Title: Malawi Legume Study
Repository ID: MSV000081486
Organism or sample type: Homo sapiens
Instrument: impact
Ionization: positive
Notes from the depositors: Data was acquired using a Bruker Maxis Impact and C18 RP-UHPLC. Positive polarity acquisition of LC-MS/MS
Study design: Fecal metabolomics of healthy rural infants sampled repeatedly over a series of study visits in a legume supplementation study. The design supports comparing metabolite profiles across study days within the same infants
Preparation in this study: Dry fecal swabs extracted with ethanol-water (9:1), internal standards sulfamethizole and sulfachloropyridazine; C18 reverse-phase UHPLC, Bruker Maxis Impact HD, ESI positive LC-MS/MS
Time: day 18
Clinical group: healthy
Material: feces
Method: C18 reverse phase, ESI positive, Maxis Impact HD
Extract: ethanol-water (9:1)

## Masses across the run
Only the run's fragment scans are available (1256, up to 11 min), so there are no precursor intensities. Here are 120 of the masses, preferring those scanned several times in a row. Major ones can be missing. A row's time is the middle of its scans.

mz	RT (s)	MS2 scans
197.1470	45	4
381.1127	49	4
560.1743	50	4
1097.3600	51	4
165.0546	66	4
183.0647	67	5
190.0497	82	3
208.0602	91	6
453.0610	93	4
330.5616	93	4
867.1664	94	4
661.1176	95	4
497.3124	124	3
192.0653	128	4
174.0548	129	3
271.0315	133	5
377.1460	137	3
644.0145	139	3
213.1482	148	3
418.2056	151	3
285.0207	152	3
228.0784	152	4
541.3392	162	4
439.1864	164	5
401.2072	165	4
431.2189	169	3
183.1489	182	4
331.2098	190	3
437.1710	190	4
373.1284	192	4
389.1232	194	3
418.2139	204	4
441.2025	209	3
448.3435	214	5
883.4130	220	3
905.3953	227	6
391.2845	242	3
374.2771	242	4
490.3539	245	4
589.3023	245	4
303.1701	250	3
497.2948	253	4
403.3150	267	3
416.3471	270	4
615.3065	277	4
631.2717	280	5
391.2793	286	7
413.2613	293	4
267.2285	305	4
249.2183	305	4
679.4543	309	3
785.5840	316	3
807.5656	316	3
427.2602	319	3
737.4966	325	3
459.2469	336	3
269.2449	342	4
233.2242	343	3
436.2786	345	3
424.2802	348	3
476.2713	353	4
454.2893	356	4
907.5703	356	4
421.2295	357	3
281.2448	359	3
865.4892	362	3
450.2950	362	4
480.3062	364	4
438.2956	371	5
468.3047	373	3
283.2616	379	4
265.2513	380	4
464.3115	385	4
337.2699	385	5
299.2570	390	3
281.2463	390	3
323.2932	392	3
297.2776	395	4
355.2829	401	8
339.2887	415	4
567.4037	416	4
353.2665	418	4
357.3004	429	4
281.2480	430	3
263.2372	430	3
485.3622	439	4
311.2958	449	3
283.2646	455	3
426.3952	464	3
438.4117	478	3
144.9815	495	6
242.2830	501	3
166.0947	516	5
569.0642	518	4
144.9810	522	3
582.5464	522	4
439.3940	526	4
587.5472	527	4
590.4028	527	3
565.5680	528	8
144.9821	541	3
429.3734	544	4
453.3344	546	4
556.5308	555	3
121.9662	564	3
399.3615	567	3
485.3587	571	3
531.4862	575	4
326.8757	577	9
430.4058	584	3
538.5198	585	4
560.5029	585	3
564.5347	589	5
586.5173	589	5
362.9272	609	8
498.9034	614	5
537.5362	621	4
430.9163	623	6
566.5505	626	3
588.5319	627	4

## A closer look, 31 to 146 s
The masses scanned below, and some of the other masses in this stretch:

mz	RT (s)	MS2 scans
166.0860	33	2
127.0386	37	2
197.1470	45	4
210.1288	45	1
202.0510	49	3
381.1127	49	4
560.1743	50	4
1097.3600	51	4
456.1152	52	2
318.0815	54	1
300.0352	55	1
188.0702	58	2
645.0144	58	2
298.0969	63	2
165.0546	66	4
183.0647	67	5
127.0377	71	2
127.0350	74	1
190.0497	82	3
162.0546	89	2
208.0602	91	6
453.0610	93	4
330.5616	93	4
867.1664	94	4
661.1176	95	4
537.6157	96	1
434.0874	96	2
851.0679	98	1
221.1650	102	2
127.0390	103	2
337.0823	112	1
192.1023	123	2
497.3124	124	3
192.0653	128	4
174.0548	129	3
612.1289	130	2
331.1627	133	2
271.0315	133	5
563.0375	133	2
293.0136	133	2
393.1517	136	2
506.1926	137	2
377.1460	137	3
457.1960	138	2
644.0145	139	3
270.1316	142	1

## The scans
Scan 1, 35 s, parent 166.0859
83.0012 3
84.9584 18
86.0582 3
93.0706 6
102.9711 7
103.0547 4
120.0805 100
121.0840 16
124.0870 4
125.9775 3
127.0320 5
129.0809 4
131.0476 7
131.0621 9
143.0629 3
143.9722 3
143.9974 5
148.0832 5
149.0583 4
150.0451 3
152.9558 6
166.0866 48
Likely formula C9H11NO2 ([M+H]+, ion C9H12NO2+).
Fragment ions:
- 166.0866 precursor
- 120.0805 C8H10N+ (CH2O2 lost)
- 103.0547 C8H7+ (CH5NO2 lost)
- 93.0706 C7H9+ (C2H3NO2 lost)
Ranked candidates:
- 0.13 Cinnamic acid, O=C(O)C=Cc1ccccc1 as [M+NH4]+
- 0.06 Phenylalanine, NC(Cc1ccccc1)C(=O)O as [M+H]+
- 0.81 none of these

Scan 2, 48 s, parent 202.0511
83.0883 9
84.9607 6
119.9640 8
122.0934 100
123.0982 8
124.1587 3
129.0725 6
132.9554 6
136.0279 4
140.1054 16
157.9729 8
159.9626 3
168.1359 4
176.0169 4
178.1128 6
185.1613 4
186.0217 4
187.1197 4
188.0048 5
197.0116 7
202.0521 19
[M+Na]+ of C6H13NO3S, probably Cyclamate, O=S(=O)(O)NC1CCCCC1. Class: Organic sulfuric acids and derivatives.
Fragment ions:
- 202.0521 precursor
- 122.0934 C6H13NNa+ (SO3 lost)
Ranked candidates for C6H13NO3S [M+Na]+:
- 0.79 Cyclamate, O=S(=O)(O)NC1CCCCC1
- 0.21 none of these

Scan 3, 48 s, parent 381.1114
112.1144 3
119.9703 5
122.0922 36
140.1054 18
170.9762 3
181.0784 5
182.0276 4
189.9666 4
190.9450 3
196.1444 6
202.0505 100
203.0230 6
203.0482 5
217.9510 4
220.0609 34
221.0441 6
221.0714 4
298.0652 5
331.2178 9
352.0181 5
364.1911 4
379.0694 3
Elutes with scan 2, and together they fit one molecule, C6H13NO3S, as [M+Na]+ there and [2M+Na]+ here. The ion is then C12H26N2NaO6S2+.
Fragment ions:
- 220.0609 C6H15NNaO4S+
- 203.0482 C7H11N2O3S+
- 140.1054 C6H15NNaO+

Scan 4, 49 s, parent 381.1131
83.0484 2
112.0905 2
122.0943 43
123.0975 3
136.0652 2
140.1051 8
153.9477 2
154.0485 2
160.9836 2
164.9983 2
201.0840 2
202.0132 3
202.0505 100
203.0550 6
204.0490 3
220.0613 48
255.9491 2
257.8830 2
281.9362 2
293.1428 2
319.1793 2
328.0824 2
Comes out with scan 2, and the two masses fit one molecule, C6H13NO3S, as [M+Na]+ there and [2M+Na]+ here. That would make the ion C12H26N2NaO6S2+.
Fragment ions:
- 220.0613 C6H15NNaO4S+
- 140.1051 C6H15NNaO+
- 122.0943 C6H13NNa+

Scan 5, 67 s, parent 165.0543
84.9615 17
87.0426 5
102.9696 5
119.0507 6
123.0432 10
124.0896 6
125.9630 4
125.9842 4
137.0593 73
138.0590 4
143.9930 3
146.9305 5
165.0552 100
Ion formula C9H9O3+; adduct and structure open.
Fragment ions:
- 165.0552 precursor
- 137.0593 C8H9O2+ (CO lost)
- 123.0432 C7H7O2+ (C2H2O lost)

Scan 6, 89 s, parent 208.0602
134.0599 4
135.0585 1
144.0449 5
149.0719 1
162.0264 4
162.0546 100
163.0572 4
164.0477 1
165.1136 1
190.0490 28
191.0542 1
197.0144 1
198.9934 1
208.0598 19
Ion formula C10H10NO4+; adduct and structure open.
Fragment ions:
- 208.0598 precursor
- 190.0490 C10H8NO3+ (H2O lost)
- 162.0546 C9H8NO2+ (CH2O2 lost)
- 144.0449 C9H6NO+ (CH2O2 + H2O lost)

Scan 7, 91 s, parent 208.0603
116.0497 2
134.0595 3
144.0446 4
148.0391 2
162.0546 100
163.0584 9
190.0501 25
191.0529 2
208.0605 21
Ion formula C10H10NO4+; adduct and structure open.
Fragment ions:
- 208.0605 precursor
- 190.0501 C10H8NO3+ (H2O lost)
- 162.0546 C9H8NO2+ (CH2O2 lost)

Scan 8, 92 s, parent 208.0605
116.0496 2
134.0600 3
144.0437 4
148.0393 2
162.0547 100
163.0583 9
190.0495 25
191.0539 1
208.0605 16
Ion formula C10H10NO4+; adduct and structure open.
Fragment ions:
- 208.0605 precursor
- 190.0495 C10H8NO3+ (H2O lost)
- 162.0547 C9H8NO2+ (CH2O2 lost)

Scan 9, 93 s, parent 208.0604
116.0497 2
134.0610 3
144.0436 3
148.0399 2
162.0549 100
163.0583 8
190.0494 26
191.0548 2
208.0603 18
Ion formula C10H10NO4+; adduct and structure open.
Fragment ions:
- 208.0603 precursor
- 190.0494 C10H8NO3+ (H2O lost)
- 162.0549 C9H8NO2+ (CH2O2 lost)

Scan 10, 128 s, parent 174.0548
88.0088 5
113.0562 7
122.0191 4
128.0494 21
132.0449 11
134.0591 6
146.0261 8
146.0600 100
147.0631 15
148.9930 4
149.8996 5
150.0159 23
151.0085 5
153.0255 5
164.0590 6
Ion formula C10H8NO2+; adduct and structure open.
Fragment ions:
- 146.0600 C9H8NO+ (CO lost)
- 132.0449 C8H6NO+ (C2H2O lost)
- 128.0494 C9H6N+ (CH2O2 lost)
Ranked candidates:
- 0.09 (2-oxo-2,3-dihydro-1H-indol-3-yl)acetic acid, O=C(O)CC1C(O)=Nc2ccccc21 as [M+H-H2O]+
- 0.04 N-Phenylmaleimide, O=C1C=CC(=O)N1c1ccccc1 as [M+H]+
- 0.87 none of these

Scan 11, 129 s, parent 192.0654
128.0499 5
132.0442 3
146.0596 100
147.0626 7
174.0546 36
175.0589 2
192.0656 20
[M+H]+ of C10H9NO3, probably (2-oxo-2,3-dihydro-1H-indol-3-yl)acetic acid, O=C(O)CC1C(O)=Nc2ccccc21. Class: Indoles and derivatives.
Fragment ions:
- 192.0656 precursor
- 174.0546 C10H8NO2+ (H2O lost)
- 146.0596 C9H8NO+ (CH2O2 lost)
- 128.0499 C9H6N+ (CH2O2 + H2O lost)
Ranked candidates for C10H9NO3 [M+H]+:
- 0.78 (2-oxo-2,3-dihydro-1H-indol-3-yl)acetic acid, O=C(O)CC1C(O)=Nc2ccccc21
- 0.03 4-hydroxy-1,2-dihydroquinoline-2-carboxylic acid, O=C(O)C1C=C(O)c2ccccc2N1
- 0.19 none of these

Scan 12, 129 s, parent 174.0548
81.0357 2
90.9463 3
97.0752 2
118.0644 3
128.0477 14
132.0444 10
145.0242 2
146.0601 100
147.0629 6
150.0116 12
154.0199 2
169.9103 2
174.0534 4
Appears at about the same time as scan 11, and the two masses fit one molecule, C10H9NO3, as [M+H]+ there and [M+H-H2O]+ here. So this ion is probably C10H8NO2+.
Fragment ions:
- 174.0534 precursor
- 146.0601 C9H8NO+ (CO lost)
- 132.0444 C8H6NO+ (C2H2O lost)
Ranked candidates:
- 0.26 (2-oxo-2,3-dihydro-1H-indol-3-yl)acetic acid, O=C(O)CC1C(O)=Nc2ccccc21 as [M+H-H2O]+
- 0.04 N-Phenylmaleimide, O=C1C=CC(=O)N1c1ccccc1 as [M+H]+
- 0.70 none of these

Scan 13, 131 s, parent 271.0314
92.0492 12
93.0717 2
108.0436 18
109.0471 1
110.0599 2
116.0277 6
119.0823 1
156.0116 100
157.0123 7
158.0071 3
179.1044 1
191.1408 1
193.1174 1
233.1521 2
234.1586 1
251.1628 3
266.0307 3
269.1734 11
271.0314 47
[M+H]+, C9H10N4O2S2, Cc1nnc(NS(=O)(=O)c2ccc(N)cc2)s1, sulfamethizole [level 2] A positional isomer or stereoisomer could give the same spectrum. Belongs to Benzene and substituted derivatives.
Fragment ions:
- 271.0314 precursor
- 156.0116 C6H6NO2S+
- 116.0277 C3H6N3S+
- 108.0436 C6H6NO+
- 92.0492 C6H6N+

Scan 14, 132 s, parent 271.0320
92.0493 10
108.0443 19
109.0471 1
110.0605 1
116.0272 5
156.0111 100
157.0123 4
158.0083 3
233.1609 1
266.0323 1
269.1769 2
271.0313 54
[M+H]+ of sulfamethizole (C9H10N4O2S2); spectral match. Cc1nnc(NS(=O)(=O)c2ccc(N)cc2)s1. (Benzene and substituted derivatives).
Fragment ions:
- 271.0313 precursor
- 158.0083 C6H8NS2+
- 156.0111 C6H6NO2S+
- 116.0272 C3H6N3S+
- 108.0443 C6H6NO+
- 92.0493 C6H6N+

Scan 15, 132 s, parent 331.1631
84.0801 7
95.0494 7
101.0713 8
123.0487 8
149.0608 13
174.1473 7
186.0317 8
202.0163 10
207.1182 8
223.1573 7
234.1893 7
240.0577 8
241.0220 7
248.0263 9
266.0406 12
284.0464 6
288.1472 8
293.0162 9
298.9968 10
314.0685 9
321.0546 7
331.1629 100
Best ion formula, uncertain: C18H23N2O4+. This scan alone may not settle the call.

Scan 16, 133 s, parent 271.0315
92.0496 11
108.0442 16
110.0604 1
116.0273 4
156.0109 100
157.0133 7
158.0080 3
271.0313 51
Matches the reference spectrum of sulfamethizole. Formula C9H10N4O2S2, ion [M+H]+, structure Cc1nnc(NS(=O)(=O)c2ccc(N)cc2)s1. No standard was run, so an isomer is possible. Belongs to Benzene and substituted derivatives.
Fragment ions:
- 271.0313 precursor
- 156.0109 C6H6NO2S+
- 116.0273 C3H6N3S+
- 108.0442 C6H6NO+
- 92.0496 C6H6N+

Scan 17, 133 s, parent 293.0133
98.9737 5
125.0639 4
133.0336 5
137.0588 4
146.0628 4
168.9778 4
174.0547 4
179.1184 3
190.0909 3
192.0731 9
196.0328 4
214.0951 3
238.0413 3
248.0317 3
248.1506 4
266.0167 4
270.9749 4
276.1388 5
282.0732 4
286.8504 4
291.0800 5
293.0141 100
Elutes with scan 13, and the two masses fit one molecule, C9H10N4O2S2, as [M+H]+ there and [M+Na]+ here. The ion is then C9H10N4NaO2S2+.

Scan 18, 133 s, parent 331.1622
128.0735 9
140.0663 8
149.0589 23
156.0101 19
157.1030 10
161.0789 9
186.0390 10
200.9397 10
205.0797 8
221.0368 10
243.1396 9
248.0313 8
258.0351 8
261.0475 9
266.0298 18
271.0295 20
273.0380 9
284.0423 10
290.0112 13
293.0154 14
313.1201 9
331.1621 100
Best ion formula, uncertain: C16H24N2NaO4+. This scan alone may not settle the call.

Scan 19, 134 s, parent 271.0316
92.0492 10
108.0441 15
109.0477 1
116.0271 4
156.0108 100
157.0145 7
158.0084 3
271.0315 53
Level 2: sulfamethizole | C9H10N4O2S2 | [M+H]+ | Cc1nnc(NS(=O)(=O)c2ccc(N)cc2)s1. Compound class: Benzene and substituted derivatives.
Fragment ions:
- 271.0315 precursor
- 158.0084 C6H8NS2+
- 156.0108 C6H6NO2S+
- 116.0271 C3H6N3S+
- 108.0441 C6H6NO+
- 92.0492 C6H6N+

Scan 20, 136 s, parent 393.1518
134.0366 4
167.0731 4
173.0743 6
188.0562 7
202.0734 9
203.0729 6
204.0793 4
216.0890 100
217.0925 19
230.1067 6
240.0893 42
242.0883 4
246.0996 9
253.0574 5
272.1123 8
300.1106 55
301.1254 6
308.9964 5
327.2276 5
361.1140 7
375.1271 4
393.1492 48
Likely formula C16H20N6O6 ([M+H]+, ion C16H21N6O6+).
Fragment ions:
- 393.1492 precursor
- 301.1254 C10H17N6O5+ (C6H4O lost)
- 300.1106 C14H14N5O3+ (C2H7NO3 lost)
- 253.0574 C9H9N4O5+
- 246.0996 C11H12N5O2+
- 242.0883 C8H12N5O4+
- 240.0893 C12H10N5O+
- 216.0890 C10H10N5O+
- 202.0734 C9H8N5O+
Ranked candidates for C16H20N6O6 [M+H]+:
- 0.39 COC(=O)NC(C(=O)OC)C(O)Cc1c(C)nc2n(C)c3nc[nH]c3c(=O)n12
- 0.61 none of these

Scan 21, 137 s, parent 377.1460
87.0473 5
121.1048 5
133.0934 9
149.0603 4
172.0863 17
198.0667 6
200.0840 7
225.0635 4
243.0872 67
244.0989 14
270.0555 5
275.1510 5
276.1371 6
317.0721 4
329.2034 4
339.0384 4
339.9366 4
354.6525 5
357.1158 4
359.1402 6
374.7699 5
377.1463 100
Tentatively Riboflavin, Cc1cc2nc3c(=O)[nH]c(=O)nc-3n(CC(O)C(O)C(O)CO)c2cc1C (C17H20N4O6, [M+H]+). Class: Pteridines and derivatives.
Fragment ions:
- 377.1463 precursor
- 275.1510 C14H19N4O2+
- 244.0989 C14H14NO3+
- 198.0667 C11H8N3O+
- 172.0863 C10H10N3+
- 149.0603 C9H9O2+
Ranked candidates for C17H20N4O6 [M+H]+:
- 0.56 Riboflavin, Cc1cc2nc3c(=O)[nH]c(=O)nc-3n(CC(O)C(O)C(O)CO)c2cc1C
- 0.09 Cc1ccc2c(nc3c(=O)[nH]c(=O)nc-3n2CC(O)C(O)C(O)CO)c1C
- 0.35 none of these

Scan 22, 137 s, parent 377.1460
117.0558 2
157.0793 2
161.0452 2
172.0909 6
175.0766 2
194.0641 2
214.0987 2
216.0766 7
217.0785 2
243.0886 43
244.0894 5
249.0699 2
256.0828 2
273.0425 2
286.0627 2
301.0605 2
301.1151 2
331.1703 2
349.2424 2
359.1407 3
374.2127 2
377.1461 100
Tentatively Riboflavin, Cc1cc2nc3c(=O)[nH]c(=O)nc-3n(CC(O)C(O)C(O)CO)c2cc1C (C17H20N4O6, [M+H]+). Class: Pteridines and derivatives.
Fragment ions:
- 377.1461 precursor
- 301.1151 C11H17N4O6+ (C6H4 lost)
- 256.0828 C11H14NO6+
- 243.0886 C12H11N4O2+
- 216.0766 C11H10N3O2+
- 214.0987 C12H12N3O+
- 175.0766 C11H11O2+
- 117.0558 C5H9O3+
Ranked candidates for C17H20N4O6 [M+H]+:
- 0.56 Riboflavin, Cc1cc2nc3c(=O)[nH]c(=O)nc-3n(CC(O)C(O)C(O)CO)c2cc1C
- 0.09 Cc1ccc2c(nc3c(=O)[nH]c(=O)nc-3n2CC(O)C(O)C(O)CO)c1C
- 0.35 none of these

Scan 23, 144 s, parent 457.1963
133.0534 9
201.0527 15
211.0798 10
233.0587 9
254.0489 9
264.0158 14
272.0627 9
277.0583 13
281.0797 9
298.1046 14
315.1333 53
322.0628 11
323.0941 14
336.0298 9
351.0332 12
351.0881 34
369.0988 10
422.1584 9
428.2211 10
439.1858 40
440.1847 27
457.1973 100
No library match. Formula: undetermined. Losses from the precursor: H2O to 439.1858, H2O + NH3 to 422.1584.

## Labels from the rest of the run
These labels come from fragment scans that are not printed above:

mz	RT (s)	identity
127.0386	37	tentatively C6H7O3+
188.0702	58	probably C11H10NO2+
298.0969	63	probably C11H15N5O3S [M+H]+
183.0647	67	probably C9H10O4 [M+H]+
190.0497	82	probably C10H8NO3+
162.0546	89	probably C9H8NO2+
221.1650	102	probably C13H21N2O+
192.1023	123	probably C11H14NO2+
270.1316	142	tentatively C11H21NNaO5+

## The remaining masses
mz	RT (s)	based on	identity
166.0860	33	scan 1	probably C9H11NO2 [M+H]+
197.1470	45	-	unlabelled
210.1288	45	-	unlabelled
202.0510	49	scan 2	likely Cyclamate, C6H13NO3S [M+Na]+
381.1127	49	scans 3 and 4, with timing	probably [2M+Na]+ of the molecule that gives 202.0510 (likely Cyclamate)
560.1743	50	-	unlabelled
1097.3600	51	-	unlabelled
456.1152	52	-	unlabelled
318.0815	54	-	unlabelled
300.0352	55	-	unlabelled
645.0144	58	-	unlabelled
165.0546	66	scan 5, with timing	probably [M+H-H2O]+ of the molecule that gives 183.0647 (C9H10O4)
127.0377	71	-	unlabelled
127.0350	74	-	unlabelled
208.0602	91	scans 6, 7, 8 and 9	C10H10NO4+
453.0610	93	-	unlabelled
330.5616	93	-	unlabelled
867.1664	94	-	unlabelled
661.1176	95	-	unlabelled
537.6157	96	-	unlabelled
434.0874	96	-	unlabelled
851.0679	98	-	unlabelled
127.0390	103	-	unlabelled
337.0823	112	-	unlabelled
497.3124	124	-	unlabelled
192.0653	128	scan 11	likely (2-oxo-2,3-dihydro-1H-indol-3-yl)acetic acid, C10H9NO3 [M+H]+
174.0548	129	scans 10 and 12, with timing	probably [M+H-H2O]+ of the molecule that gives 192.0653 (likely (2-oxo-2,3-dihydro-1H-indol-3-yl)acetic acid)
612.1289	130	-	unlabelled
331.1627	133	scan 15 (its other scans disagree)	tentatively C18H23N2O4+
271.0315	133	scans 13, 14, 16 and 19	putatively sulfamethizole, C9H10N4O2S2 [M+H]+, often an added standard
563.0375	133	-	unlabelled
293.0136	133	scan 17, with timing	probably [M+Na]+ of the molecule that gives 271.0315 (putatively sulfamethizole), often an added standard
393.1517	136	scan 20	probably C16H20N6O6 [M+H]+
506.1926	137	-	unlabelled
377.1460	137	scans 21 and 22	tentatively Riboflavin, C17H20N4O6 [M+H]+
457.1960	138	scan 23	unlabelled
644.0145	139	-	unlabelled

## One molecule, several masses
- At 49 s, 2 masses probably come from one molecule, likely Cyclamate (C6H13NO3S): 202.0510 [M+Na]+ and 381.1127 [2M+Na]+.
- At 67 s, 2 masses probably come from one molecule, C9H10O4: 183.0647 [M+H]+ and 165.0546 [M+H-H2O]+.
- At 128 s, 2 masses probably come from one molecule, likely (2-oxo-2,3-dihydro-1H-indol-3-yl)acetic acid (C10H9NO3): 192.0653 [M+H]+ and 174.0548 [M+H-H2O]+.
- At 133 s, 2 masses probably come from one molecule, putatively sulfamethizole (C9H10N4O2S2), often an added standard: 271.0315 [M+H]+ and 293.0136 [M+Na]+.